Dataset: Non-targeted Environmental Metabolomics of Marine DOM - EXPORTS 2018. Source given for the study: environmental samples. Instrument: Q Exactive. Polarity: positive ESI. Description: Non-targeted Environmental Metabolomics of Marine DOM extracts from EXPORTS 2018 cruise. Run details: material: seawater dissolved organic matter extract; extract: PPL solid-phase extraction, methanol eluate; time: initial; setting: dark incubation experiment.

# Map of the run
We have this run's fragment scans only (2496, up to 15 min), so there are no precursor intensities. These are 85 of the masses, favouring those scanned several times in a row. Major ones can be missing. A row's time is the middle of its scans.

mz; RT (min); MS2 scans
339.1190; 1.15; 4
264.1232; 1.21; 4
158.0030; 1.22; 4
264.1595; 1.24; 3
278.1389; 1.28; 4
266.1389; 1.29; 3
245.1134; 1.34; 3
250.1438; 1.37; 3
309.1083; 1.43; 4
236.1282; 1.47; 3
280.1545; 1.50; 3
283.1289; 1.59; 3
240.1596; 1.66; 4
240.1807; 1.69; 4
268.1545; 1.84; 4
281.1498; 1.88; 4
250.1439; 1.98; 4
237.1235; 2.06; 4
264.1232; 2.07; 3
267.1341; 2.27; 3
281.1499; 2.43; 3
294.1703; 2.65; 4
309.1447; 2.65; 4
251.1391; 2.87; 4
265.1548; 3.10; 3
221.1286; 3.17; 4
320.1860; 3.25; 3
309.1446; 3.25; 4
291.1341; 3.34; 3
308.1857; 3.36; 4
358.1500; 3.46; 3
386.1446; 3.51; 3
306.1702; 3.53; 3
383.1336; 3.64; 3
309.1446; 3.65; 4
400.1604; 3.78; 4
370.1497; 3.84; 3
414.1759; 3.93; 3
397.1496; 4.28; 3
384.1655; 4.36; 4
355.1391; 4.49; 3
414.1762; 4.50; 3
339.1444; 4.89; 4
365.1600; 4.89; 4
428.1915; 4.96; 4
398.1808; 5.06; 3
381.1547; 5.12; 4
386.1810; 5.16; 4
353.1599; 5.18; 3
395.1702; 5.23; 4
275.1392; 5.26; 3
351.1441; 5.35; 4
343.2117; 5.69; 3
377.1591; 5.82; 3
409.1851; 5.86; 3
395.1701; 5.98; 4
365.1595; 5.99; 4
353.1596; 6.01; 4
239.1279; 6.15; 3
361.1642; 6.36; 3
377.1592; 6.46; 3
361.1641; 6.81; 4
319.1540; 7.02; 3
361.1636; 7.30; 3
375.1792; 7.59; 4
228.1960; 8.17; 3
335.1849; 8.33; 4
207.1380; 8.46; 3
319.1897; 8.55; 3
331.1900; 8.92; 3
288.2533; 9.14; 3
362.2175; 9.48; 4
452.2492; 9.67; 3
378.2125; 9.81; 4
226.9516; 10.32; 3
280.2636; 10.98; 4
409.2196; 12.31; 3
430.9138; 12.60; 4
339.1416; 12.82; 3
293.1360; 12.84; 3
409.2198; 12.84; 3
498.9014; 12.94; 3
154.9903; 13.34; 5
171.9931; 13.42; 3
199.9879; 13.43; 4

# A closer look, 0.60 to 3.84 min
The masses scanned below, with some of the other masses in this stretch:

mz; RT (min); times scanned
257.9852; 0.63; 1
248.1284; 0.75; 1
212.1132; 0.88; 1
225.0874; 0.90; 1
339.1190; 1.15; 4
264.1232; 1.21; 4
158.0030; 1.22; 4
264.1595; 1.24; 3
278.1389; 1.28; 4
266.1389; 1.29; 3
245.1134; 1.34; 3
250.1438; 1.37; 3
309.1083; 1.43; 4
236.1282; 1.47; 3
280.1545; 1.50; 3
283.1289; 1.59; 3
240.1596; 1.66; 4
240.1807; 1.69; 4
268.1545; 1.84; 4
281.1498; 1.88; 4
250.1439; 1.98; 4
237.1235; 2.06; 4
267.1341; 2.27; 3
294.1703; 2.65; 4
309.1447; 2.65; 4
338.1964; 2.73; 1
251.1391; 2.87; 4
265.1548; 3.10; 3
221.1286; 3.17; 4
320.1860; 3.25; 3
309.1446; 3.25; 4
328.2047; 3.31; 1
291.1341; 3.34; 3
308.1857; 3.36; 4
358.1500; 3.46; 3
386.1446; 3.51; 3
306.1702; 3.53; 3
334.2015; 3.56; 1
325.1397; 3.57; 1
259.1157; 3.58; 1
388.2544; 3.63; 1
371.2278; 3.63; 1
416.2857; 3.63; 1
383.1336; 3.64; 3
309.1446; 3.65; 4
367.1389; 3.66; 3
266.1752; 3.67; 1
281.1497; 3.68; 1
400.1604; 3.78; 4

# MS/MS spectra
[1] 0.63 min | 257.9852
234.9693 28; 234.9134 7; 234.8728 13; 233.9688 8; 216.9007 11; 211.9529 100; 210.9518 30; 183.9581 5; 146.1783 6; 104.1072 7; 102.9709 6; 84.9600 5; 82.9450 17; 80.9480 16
Reads as inorganic or metal-containing ion.

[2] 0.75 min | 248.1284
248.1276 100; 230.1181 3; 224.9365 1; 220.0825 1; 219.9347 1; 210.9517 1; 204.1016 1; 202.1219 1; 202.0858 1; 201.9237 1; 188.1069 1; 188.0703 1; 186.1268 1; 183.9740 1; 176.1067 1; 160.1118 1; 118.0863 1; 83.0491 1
The ion is C14H18NO3+.
Annotated peaks:
83.0491: C5H7O+
118.0863: C5H12NO2+
160.1118: C11H14N+
176.1067: C11H14NO+
186.1268: C13H16N+
188.0703: C11H10NO2+
188.1069: C12H14NO+
202.0858: C12H12NO2+
202.1219: C13H16NO+
204.1016: C12H14NO2+
230.1181: C14H16NO2+
248.1276: precursor

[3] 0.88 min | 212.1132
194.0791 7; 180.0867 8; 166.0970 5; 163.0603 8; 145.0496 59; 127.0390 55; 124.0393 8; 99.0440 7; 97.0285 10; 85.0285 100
Likely formula C7H14O6 ([M+NH4]+, ion C7H18NO6+).
Chance of each structure for C7H14O6 [M+NH4]+:
49% Methyl beta-galactoside, COC1OC(CO)C(O)C(O)C1O
11% 1-(5-hydroxy-4-methoxy-1,3-dioxan-2-yl)ethane-1,2-diol, COC1OC(C(O)CO)OCC1O
40% none of these
Annotated peaks:
85.0285: C4H5O2+
97.0285: C5H5O2+
99.0440: C5H7O2+
127.0390: C6H7O3+
145.0496: C6H9O4+
163.0603: C6H11O5+
180.0867: C6H14NO5+

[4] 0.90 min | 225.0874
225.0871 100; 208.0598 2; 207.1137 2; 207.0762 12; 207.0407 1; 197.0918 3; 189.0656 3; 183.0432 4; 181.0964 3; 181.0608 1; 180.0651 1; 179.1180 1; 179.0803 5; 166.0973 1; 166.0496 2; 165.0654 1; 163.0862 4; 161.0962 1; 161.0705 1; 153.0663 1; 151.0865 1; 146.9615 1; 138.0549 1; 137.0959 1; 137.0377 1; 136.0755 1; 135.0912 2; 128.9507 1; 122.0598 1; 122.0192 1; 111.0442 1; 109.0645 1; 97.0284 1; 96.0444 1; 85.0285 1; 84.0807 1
The ion is C10H13N2O4+.
Annotated peaks:
84.0807: C5H10N+
85.0285: C4H5O2+
96.0444: C5H6NO+
97.0284: C5H5O2+
109.0645: C7H9O+
111.0442: C6H7O2+
122.0598: C7H8NO+
135.0912: C8H11N2+
136.0755: C8H10NO+
137.0959: C9H13O+
138.0549: C7H8NO2+
151.0865: C8H11N2O+
153.0663: C7H9N2O2+
161.0705: C9H9N2O+
163.0862: C9H11N2O+
165.0654: C8H9N2O2+
166.0496: C8H8NO3+
180.0651: C9H10NO3+
181.0608: C8H9N2O3+
181.0964: C9H13N2O2+
189.0656: C10H9N2O2+
197.0918: C9H13N2O3+
207.0762: C10H11N2O3+
208.0598: C10H10NO4+
225.0871: precursor

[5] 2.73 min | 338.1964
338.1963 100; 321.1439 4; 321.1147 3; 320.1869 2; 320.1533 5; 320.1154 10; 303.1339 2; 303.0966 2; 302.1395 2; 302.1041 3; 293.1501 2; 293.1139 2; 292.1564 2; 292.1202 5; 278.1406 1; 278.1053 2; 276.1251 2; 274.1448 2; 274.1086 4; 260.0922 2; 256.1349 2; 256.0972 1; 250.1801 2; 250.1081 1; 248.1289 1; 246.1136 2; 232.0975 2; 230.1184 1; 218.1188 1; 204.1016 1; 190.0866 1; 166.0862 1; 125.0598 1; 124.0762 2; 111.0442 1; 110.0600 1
The ion is C18H28NO5+. This ion alone may not settle the call.

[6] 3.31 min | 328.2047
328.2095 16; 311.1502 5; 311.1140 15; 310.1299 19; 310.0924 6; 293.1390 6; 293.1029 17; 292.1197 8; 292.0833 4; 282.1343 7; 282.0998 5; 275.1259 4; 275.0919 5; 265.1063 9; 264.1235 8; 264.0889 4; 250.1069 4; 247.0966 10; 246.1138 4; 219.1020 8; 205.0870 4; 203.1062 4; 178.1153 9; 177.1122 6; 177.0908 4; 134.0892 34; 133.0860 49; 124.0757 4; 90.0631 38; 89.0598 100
Best structure, with high confidence: heptaethylene glycol, OCCOCCOCCOCCOCCOCCOCCO (C14H30O8, [M+H]+). What was isolated is the M+1 isotope of that ion.

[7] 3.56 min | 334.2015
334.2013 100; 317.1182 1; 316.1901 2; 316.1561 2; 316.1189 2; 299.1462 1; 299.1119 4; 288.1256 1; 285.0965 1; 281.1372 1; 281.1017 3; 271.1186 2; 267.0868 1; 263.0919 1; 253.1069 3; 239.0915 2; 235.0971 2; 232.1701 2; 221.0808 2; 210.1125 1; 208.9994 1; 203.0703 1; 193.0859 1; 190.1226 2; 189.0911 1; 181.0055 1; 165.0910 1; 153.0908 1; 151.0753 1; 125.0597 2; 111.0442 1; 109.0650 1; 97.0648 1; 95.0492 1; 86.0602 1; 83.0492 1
Likely formula C19H27NO4 ([M+H]+, ion C19H28NO4+).
Chance of each structure for C19H27NO4 [M+H]+:
9% Drotebanol, COc1ccc2c(c1OC)C13CCN(C)C(C2)C1(O)CCC(O)C3
4% C=C1CC(O)C2C(OC(=O)C2N2CCCCC2)C2C(C)C(=O)CC12
87% none of these
Annotated peaks:
83.0492: C5H7O+
86.0602: C4H8NO+
95.0492: C6H7O+
97.0648: C6H9O+
109.0650: C7H9O+
111.0442: C6H7O2+
125.0597: C7H9O2+
151.0753: C9H11O2+
153.0908: C9H13O2+
165.0910: C10H13O2+
189.0911: C12H13O2+
190.1226: C12H16NO+
193.0859: C11H13O3+
203.0703: C12H11O3+
210.1125: C11H16NO3+
221.0808: C12H13O4+
232.1701: C15H22NO+
235.0971: C13H15O4+
316.1901: C19H26NO3+
334.2013: precursor

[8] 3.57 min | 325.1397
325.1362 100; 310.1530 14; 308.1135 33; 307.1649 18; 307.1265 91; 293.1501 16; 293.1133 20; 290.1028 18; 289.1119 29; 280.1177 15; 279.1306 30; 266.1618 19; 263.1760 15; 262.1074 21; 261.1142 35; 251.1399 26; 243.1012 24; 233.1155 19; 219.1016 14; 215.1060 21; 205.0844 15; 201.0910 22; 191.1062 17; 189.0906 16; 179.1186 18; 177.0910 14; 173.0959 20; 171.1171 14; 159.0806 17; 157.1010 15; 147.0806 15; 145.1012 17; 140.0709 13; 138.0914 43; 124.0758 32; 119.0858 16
Best ion formula, uncertain: C15H21N2O6+.
Annotated peaks:
119.0858: C9H11+
124.0758: C7H10NO+
138.0914: C8H12NO+
140.0709: C7H10NO2+
145.1012: C11H13+
147.0806: C10H11O+
157.1010: C12H13+
159.0806: C11H11O+
171.1171: C13H15+
173.0959: C12H13O+
177.0910: C11H13O2+
179.1186: C10H15N2O+
189.0906: C12H13O2+
191.1062: C12H15O2+
201.0910: C13H13O2+
215.1060: C14H15O2+
219.1016: C13H15O3+
251.1399: C13H19N2O3+
262.1074: C14H16NO4+
280.1177: C14H18NO5+
290.1028: C15H16NO5+
293.1133: C14H17N2O5+
308.1135: C15H18NO6+
325.1362: precursor

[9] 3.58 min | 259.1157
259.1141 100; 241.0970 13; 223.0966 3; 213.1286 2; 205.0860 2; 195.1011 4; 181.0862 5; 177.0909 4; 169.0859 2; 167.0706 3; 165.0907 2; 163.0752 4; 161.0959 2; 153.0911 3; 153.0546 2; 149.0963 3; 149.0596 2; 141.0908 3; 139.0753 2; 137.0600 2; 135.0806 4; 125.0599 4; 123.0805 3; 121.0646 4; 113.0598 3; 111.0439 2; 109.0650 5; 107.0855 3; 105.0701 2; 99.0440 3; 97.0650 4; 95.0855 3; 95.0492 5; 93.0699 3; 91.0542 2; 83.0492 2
Likely formula C10H20O6 ([M+Na]+, ion C10H20NaO6+). This ion alone may not settle the call.
Annotated peaks:
83.0492: C5H7O+
91.0542: C7H7+
93.0699: C7H9+
95.0492: C6H7O+
95.0855: C7H11+
97.0650: C6H9O+
99.0440: C5H7O2+
105.0701: C8H9+
107.0855: C8H11+
109.0650: C7H9O+
111.0439: C6H7O2+
113.0598: C6H9O2+
121.0646: C8H9O+
125.0599: C7H9O2+
135.0806: C9H11O+
137.0600: C8H9O2+
139.0753: C8H11O2+
141.0908: C8H13O2+
149.0596: C9H9O2+
153.0546: C8H9O3+
153.0911: C9H13O2+
163.0752: C10H11O2+
165.0907: C10H13O2+
167.0706: C9H11O3+
169.0859: C9H13O3+
181.0862: C10H13O3+
259.1141: precursor

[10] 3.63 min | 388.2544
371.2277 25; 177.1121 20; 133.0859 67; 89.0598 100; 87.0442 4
Best structure, with high confidence: Octaethylene glycol, OCCOCCOCCOCCOCCOCCOCCOCCO (C16H34O9, [M+NH4]+).
Chance of each structure for C16H34O9 [M+NH4]+:
91% Octaethylene glycol, OCCOCCOCCOCCOCCOCCOCCOCCO
9% none of these
Annotated peaks:
87.0442: C4H7O2+
89.0598: C4H9O2+ (piece *CCOCCO)
133.0859: C6H13O3+ (piece *CCOCCOCCO)
177.1121: C8H17O4+ (piece *CCOCCOCCOCCO)
371.2277: C16H35O9+

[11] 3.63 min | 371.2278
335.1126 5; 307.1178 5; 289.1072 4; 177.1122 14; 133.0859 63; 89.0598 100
Elutes with scan 10, and the two masses fit one molecule, C16H34O9, as [M+NH4]+ there and [M+H]+ here. Tentatively Octaethylene glycol, OCCOCCOCCOCCOCCOCCOCCOCCO (C16H34O9, [M+H]+).
Chance of each structure for C16H34O9 [M+H]+:
64% Octaethylene glycol, OCCOCCOCCOCCOCCOCCOCCOCCO
36% none of these
Annotated peaks:
89.0598: C4H9O2+
133.0859: C6H13O3+
177.1122: C8H17O4+

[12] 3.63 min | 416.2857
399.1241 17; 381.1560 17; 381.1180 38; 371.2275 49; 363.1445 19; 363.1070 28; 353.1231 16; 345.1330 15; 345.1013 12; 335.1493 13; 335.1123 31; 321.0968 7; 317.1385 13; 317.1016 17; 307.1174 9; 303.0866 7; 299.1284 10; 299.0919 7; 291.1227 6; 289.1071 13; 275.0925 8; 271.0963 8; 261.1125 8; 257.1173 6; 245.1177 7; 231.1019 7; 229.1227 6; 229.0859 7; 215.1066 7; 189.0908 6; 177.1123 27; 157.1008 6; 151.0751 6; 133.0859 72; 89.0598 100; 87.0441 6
Best ion formula, uncertain: C18H42NO9+. A better scan would help confirm this.

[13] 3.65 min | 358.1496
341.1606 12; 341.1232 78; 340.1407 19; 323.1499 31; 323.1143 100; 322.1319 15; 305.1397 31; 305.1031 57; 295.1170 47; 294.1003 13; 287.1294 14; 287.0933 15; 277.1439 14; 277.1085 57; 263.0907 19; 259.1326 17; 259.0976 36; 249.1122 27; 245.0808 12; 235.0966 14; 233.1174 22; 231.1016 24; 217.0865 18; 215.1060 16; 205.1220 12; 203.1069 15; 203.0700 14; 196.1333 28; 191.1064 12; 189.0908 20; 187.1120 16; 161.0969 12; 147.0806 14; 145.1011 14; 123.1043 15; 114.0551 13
The ion is C16H24NO8+.
Annotated peaks:
145.1011: C11H13+
147.0806: C10H11O+
161.0969: C11H13O+
187.1120: C13H15O+
189.0908: C12H13O2+
191.1064: C12H15O2+
196.1333: C11H18NO2+
203.1069: C13H15O2+
205.1220: C13H17O2+
215.1060: C14H15O2+
217.0865: C13H13O3+
231.1016: C14H15O3+
233.1174: C14H17O3+
235.0966: C13H15O4+
245.0808: C14H13O4+
249.1122: C14H17O4+
263.0907: C14H15O5+
295.1170: C15H19O6+
341.1232: C16H21O8+

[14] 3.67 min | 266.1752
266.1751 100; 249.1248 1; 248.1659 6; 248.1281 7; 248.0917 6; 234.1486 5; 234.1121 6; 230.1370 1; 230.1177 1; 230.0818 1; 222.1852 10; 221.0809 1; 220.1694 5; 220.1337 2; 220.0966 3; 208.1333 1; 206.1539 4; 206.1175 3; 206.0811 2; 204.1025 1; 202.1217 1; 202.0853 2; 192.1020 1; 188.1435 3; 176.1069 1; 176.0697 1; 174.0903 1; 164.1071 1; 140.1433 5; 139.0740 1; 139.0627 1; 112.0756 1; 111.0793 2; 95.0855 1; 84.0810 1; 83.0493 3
Best ion formula, uncertain: C15H24NO3+.
Annotated peaks:
83.0493: C5H7O+
84.0810: C5H10N+
95.0855: C7H11+
112.0756: C6H10NO+
139.0627: C7H9NO2+•
140.1433: C9H18N+
164.1071: C10H14NO+
176.1069: C11H14NO+
188.1435: C13H18N+
192.1020: C11H14NO2+
204.1025: C12H14NO2+
206.1175: C12H16NO2+
206.1539: C13H20NO+
208.1333: C12H18NO2+
220.1337: C13H18NO2+
220.1694: C14H22NO+
222.1852: C14H24NO+
234.1486: C14H20NO2+
266.1751: precursor

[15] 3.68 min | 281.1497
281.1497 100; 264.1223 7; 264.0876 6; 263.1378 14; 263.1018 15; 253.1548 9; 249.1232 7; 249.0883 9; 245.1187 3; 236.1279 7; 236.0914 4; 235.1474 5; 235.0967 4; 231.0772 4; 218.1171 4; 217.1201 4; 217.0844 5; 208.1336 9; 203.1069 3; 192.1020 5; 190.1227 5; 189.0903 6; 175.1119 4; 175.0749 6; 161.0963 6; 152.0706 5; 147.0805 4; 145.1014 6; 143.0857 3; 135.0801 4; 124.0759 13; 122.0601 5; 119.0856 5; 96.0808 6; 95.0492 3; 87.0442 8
Best ion formula, uncertain: C14H21N2O4+. A better scan would help confirm this.
Annotated peaks:
87.0442: C4H7O2+
95.0492: C6H7O+
96.0808: C6H10N+
119.0856: C9H11+
122.0601: C7H8NO+
124.0759: C7H10NO+
135.0801: C9H11O+
143.0857: C11H11+
145.1014: C11H13+
147.0805: C10H11O+
152.0706: C8H10NO2+
161.0963: C11H13O+
175.0749: C11H11O2+
175.1119: C12H15O+
189.0903: C12H13O2+
190.1227: C12H16NO+
192.1020: C11H14NO2+
203.1069: C13H15O2+
208.1336: C12H18NO2+
218.1171: C13H16NO2+
235.0967: C13H15O4+
236.0914: C12H14NO4+
236.1279: C13H18NO3+
249.1232: C13H17N2O3+
253.1548: C13H21N2O3+
264.1223: C14H18NO4+
281.1497: precursor

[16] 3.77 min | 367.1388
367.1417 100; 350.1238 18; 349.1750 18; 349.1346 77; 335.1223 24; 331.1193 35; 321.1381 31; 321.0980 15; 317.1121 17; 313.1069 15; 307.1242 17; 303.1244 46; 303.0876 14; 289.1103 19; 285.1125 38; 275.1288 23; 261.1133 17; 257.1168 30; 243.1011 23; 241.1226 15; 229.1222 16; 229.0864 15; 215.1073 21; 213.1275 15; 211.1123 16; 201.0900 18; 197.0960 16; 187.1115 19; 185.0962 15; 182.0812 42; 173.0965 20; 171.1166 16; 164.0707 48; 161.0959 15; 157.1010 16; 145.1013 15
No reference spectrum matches. No formula scored well. Precursor loses C2H6O to 321.0980, 3 H2O to 313.1069. By mass alone: 171.1166 C13H15+, 157.1010 C12H13+, 145.1013 C11H13+.

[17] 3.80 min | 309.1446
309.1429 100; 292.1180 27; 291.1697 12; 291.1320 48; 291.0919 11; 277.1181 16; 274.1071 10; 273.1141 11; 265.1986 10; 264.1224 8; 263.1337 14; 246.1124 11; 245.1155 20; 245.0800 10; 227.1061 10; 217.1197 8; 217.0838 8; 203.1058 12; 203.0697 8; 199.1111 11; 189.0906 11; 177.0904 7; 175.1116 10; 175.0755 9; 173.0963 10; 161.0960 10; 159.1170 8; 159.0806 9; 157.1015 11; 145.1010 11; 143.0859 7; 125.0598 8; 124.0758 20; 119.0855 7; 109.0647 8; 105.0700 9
The ion is C15H21N2O5+. A better scan would help confirm this.
Annotated peaks:
105.0700: C8H9+
109.0647: C7H9O+
119.0855: C9H11+
124.0758: C7H10NO+
125.0598: C7H9O2+
143.0859: C11H11+
145.1010: C11H13+
157.1015: C12H13+
159.0806: C11H11O+
159.1170: C12H15+
161.0960: C11H13O+
173.0963: C12H13O+
175.0755: C11H11O2+
175.1116: C12H15O+
177.0904: C11H13O2+
189.0906: C12H13O2+
199.1111: C14H15O+
203.0697: C12H11O3+
203.1058: C13H15O2+
245.0800: C14H13O4+
246.1124: C14H16NO3+
264.1224: C14H18NO4+
274.1071: C15H16NO4+
277.1181: C14H17N2O4+
292.1180: C15H18NO5+
309.1429: precursor

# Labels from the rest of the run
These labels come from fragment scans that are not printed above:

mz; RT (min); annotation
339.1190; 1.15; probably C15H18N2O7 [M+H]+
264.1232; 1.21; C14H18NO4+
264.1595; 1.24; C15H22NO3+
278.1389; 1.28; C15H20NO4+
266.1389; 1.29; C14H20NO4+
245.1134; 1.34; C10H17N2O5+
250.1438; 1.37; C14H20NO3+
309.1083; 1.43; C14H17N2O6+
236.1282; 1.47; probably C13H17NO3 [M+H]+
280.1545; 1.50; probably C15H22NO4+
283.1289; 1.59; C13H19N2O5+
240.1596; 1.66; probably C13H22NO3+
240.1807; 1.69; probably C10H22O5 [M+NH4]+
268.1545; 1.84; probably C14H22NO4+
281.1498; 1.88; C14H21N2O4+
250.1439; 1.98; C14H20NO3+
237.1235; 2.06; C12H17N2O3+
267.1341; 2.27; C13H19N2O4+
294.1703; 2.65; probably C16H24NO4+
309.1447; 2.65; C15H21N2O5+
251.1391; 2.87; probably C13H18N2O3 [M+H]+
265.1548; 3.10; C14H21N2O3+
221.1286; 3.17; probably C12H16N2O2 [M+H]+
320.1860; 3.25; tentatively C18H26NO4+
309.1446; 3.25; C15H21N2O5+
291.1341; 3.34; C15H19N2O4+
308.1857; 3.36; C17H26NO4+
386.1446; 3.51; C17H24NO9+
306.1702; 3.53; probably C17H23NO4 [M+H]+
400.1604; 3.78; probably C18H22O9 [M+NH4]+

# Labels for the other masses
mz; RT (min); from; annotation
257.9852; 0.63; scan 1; probably an inorganic or metal-containing ion
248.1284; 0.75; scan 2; C14H18NO3+
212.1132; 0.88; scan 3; probably C7H14O6 [M+NH4]+
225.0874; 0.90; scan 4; C10H13N2O4+
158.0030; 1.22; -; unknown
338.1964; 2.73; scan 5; probably C18H28NO5+
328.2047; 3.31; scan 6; perhaps an isotope peak of C14H31O8+
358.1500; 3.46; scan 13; C16H24NO8+
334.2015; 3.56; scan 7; probably C19H27NO4 [M+H]+
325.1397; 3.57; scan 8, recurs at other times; tentatively C15H21N2O6+ (perhaps background, or a peak's tail)
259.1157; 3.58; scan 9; probably C10H20O6 [M+Na]+
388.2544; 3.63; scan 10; Octaethylene glycol, C16H34O9 [M+NH4]+, usually a lab contaminant
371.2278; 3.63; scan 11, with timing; probably [M+H]+ of the molecule that gives 388.2544 (Octaethylene glycol), usually a lab contaminant
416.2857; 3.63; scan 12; tentatively C18H42NO9+
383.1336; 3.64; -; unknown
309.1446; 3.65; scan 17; probably C15H21N2O5+
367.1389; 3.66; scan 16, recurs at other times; unknown (perhaps background, or a peak's tail)
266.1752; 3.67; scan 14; tentatively C15H24NO3+
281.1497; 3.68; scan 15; tentatively C14H21N2O4+

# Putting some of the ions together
- At 3.63 min, 2 masses probably come from one molecule, Octaethylene glycol (C16H34O9), usually a lab contaminant: 388.2544 [M+NH4]+ and 371.2278 [M+H]+.